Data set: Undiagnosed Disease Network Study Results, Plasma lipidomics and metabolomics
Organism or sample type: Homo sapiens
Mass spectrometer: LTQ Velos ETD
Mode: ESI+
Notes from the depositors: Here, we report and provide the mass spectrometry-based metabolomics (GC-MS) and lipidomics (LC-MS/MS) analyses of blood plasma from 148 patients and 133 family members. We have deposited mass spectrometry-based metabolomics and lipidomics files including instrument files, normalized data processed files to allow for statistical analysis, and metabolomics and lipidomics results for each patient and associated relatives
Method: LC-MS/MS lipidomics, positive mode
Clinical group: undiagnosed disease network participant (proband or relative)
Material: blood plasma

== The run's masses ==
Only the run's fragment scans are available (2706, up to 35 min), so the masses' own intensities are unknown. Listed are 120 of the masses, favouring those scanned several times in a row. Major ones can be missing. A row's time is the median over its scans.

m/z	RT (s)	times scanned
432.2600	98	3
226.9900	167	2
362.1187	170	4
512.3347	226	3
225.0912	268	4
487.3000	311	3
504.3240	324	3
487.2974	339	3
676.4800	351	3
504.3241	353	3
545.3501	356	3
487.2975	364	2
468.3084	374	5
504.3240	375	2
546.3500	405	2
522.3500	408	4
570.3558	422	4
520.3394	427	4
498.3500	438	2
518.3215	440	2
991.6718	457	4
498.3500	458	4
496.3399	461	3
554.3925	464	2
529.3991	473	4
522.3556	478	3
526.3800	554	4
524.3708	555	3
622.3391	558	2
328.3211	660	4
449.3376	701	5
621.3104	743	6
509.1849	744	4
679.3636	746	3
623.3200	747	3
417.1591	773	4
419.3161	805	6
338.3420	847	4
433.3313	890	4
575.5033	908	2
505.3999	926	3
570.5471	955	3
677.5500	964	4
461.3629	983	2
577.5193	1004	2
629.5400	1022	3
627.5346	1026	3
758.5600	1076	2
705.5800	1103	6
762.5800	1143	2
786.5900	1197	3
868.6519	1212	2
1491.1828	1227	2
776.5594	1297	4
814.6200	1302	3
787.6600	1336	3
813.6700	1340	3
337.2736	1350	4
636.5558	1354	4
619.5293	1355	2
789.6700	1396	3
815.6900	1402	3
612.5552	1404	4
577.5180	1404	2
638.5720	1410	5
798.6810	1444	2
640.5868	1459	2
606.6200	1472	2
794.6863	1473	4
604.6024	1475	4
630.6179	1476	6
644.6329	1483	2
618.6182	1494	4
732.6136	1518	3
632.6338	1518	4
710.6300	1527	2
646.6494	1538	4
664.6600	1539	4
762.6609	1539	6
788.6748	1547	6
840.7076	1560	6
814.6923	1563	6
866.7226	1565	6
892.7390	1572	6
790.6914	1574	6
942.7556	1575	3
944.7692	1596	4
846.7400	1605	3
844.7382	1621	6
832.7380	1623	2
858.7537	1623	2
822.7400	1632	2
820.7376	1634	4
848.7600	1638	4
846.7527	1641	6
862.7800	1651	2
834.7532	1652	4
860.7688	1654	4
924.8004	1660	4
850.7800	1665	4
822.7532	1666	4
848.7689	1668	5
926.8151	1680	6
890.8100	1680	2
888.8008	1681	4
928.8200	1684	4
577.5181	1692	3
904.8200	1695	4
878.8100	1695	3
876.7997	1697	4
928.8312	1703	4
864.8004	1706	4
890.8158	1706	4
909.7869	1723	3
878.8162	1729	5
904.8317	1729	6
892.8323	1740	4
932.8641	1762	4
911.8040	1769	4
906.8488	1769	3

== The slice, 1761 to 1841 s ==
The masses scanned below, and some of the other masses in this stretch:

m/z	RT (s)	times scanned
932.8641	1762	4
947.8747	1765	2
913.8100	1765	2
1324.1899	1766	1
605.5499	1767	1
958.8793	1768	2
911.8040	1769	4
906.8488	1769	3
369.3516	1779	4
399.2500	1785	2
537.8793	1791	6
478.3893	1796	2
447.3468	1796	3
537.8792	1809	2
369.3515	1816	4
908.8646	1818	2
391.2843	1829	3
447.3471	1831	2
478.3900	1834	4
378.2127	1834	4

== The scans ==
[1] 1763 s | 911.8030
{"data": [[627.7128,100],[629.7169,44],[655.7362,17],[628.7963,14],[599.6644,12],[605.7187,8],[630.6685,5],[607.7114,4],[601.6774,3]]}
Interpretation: Composition C57H108NaO6+; not identified further. A better scan would help confirm this.

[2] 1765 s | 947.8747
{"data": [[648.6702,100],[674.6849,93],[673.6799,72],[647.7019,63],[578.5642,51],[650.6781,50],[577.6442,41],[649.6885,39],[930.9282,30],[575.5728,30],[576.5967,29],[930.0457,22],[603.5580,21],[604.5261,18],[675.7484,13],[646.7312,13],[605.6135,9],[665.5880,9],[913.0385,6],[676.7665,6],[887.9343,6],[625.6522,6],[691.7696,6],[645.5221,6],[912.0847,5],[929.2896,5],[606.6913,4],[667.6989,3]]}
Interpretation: Tentative composition C59H115N2O6+. A better scan would help confirm this.

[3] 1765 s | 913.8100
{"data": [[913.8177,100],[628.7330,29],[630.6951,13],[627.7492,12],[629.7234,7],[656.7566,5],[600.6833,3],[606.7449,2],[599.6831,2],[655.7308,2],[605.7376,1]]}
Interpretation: Tentative composition C57H108NaO6+. The selected precursor is its M+2 isotope peak.

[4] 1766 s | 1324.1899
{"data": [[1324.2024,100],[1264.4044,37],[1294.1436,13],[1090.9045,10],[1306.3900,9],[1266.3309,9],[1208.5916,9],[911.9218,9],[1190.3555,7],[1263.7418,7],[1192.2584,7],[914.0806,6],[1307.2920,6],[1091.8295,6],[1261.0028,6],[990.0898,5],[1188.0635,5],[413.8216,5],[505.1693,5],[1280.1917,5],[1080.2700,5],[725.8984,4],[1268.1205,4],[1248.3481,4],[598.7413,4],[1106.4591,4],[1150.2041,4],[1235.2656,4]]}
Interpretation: Tentative composition C90H156NaO4+. Another ion of the same compound would help confirm this.

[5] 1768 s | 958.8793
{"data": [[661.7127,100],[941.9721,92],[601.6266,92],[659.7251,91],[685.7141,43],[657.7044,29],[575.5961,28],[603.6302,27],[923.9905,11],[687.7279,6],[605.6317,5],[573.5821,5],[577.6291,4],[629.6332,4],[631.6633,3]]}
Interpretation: Tentative composition C61H116NO6+.

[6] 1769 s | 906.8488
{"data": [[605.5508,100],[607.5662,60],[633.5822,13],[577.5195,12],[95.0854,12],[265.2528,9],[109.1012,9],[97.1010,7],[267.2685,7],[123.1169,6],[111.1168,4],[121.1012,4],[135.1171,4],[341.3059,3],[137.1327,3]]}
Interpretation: Level 3: TG 54:1 | C57H108O6 | [M+NH4]+.
Fragment ions:
633.5822 C41H77O4+
607.5662 C39H75O4+
605.5508 C39H73O4+
577.5195 C37H69O4+
267.2685 C18H35O+
265.2528 C18H33O+
123.1169 C9H15+
111.1168 C8H15+
109.1012 C8H13+
97.1010 C7H13+
95.0854 C7H11+

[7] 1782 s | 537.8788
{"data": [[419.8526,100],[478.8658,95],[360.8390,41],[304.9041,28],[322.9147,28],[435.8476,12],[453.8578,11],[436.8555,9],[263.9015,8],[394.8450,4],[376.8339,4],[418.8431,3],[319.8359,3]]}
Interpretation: Likely inorganic or metal-containing ion. Estimated probability 0.80.

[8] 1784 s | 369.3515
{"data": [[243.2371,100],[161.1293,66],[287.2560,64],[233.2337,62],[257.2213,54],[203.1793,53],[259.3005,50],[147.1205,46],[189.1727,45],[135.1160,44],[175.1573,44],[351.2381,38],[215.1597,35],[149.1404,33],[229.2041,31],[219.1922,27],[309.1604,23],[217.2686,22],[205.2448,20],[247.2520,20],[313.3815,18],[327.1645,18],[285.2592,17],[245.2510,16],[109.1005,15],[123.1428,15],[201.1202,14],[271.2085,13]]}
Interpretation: Tentative composition C27H45+. A better scan would help confirm this. Some main peaks are unassigned, so the spectrum may be mixed.

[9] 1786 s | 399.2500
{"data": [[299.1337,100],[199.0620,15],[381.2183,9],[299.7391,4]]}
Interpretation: Composition C18H40O7P+; not identified further. A better scan would help confirm this. Some main peaks are unassigned, so the spectrum may be mixed.

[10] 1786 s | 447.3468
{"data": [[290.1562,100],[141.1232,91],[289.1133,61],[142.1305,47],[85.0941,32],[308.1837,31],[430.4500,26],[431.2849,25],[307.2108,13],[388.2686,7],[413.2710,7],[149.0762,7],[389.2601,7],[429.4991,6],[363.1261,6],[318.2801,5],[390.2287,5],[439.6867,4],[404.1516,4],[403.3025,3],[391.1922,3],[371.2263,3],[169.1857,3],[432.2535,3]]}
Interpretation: Tentative composition C28H47O4+. A better scan would help confirm this. Some main peaks are unassigned, so the spectrum may be mixed.

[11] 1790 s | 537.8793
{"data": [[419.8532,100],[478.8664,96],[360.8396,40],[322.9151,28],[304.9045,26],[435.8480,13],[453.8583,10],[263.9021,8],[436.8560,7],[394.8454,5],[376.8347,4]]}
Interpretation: Likely inorganic or metal-containing ion. Estimated probability 0.80.

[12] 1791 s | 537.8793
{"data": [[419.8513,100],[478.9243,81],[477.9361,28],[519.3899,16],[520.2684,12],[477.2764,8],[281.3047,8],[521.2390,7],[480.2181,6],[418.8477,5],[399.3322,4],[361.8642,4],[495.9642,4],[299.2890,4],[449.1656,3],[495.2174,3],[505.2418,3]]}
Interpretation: Likely inorganic or metal-containing ion. A better scan would help confirm this. Estimated probability 0.78.

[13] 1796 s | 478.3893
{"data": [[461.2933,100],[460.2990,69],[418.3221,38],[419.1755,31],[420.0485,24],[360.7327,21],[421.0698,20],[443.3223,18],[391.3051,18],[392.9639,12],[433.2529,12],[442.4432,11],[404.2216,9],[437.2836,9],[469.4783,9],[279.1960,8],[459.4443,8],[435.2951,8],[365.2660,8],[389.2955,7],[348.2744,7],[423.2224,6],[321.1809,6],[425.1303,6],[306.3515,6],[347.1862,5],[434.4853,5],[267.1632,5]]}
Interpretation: Tentative composition C29H52NO4+. A better scan would help confirm this.

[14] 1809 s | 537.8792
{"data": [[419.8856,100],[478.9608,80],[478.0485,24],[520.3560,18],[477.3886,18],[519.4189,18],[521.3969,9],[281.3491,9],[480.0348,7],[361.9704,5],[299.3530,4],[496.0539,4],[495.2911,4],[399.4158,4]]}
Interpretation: Likely inorganic or metal-containing ion. A better scan would help confirm this. Estimated probability 0.78.

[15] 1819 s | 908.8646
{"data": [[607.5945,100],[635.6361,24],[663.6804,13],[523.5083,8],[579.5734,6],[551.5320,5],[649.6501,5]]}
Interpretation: Composition C57H114NO6+; not identified further. A better scan would help confirm this.

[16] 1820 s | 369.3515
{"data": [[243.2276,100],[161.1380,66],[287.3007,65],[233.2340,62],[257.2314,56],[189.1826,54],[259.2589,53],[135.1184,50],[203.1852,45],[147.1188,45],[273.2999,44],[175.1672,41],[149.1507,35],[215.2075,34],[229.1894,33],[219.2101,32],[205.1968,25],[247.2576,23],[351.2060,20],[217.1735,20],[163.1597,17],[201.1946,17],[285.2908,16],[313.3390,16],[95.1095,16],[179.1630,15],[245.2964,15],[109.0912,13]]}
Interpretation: Composition C27H45+; not identified further. A better scan would help confirm this. Some main peaks are unassigned, so the spectrum may be mixed.

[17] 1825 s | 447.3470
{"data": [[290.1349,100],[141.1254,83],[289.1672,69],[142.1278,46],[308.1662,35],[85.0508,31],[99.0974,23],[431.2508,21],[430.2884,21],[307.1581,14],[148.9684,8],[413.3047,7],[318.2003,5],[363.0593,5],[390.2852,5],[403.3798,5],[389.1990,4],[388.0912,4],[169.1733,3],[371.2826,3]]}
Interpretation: Tentative composition C28H47O4+. A better scan would help confirm this. Some main peaks are unassigned, so the spectrum may be mixed.

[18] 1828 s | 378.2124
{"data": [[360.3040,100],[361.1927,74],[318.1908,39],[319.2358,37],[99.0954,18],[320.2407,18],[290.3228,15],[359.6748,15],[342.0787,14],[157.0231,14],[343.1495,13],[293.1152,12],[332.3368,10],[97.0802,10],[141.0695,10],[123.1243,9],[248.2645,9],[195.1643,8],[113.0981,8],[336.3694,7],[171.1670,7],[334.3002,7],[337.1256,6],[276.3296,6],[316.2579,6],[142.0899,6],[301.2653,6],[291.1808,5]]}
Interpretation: Mass differences fit C2H4O2 to 318.1908. Small ions: 141.0695 C11H9+.

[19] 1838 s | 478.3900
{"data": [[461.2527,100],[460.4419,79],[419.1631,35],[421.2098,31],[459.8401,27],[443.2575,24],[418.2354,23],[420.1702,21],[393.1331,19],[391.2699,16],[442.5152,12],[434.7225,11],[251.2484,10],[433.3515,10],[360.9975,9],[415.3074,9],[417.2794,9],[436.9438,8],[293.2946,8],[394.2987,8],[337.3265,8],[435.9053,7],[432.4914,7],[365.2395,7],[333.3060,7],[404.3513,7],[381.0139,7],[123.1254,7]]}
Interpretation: Tentative composition C29H52NO4+. A better scan would help confirm this.

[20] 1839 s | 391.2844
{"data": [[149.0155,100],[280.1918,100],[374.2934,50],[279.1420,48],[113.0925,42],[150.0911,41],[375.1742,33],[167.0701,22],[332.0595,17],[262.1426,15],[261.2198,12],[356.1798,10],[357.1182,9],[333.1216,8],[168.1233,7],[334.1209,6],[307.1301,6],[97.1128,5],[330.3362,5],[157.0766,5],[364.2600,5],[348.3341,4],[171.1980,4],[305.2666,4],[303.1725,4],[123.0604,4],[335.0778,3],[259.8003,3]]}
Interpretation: Tentative composition C24H39O4+. A better scan would help confirm this. Some main peaks are unassigned, so the spectrum may be mixed.

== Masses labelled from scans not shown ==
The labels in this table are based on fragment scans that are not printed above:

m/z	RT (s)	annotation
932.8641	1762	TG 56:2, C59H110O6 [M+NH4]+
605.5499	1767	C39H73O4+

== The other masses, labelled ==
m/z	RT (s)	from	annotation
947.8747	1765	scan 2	tentatively C59H115N2O6+
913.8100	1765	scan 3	perhaps an isotope peak of C57H108NaO6+
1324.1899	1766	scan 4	tentatively C90H156NaO4+
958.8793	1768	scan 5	tentatively C61H116NO6+
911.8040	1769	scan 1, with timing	probably [M+Na]+ of the molecule that gives 906.8488 (TG 54:1)
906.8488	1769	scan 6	TG 54:1, C57H108O6 [M+NH4]+
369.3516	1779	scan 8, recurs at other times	tentatively C27H45+ (the spectrum may be mixed) (perhaps background, or a peak's tail)
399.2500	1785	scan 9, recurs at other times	probably C18H40O7P+ (the spectrum may be mixed) (perhaps background, or a peak's tail)
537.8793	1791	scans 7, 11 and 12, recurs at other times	probably an inorganic or metal-containing ion (perhaps background, or a peak's tail)
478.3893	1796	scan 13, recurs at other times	tentatively C29H52NO4+ (perhaps background, or a peak's tail)
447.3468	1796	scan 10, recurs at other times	tentatively C28H47O4+ (the spectrum may be mixed) (perhaps background, or a peak's tail)
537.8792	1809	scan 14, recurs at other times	probably an inorganic or metal-containing ion (perhaps background, or a peak's tail)
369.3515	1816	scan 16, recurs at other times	probably C27H45+ (the spectrum may be mixed) (perhaps background, or a peak's tail)
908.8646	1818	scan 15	probably C57H114NO6+
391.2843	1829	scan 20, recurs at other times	tentatively C24H39O4+ (the spectrum may be mixed) (perhaps background, or a peak's tail)
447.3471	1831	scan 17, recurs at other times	tentatively C28H47O4+ (the spectrum may be mixed) (perhaps background, or a peak's tail)
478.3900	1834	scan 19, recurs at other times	tentatively C29H52NO4+ (perhaps background, or a peak's tail)
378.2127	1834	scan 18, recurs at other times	unknown (perhaps background, or a peak's tail)

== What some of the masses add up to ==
- At 1769 s, 2 masses probably come from one molecule, TG 54:1 (C57H108O6): 906.8488 [M+NH4]+ and 911.8040 [M+Na]+.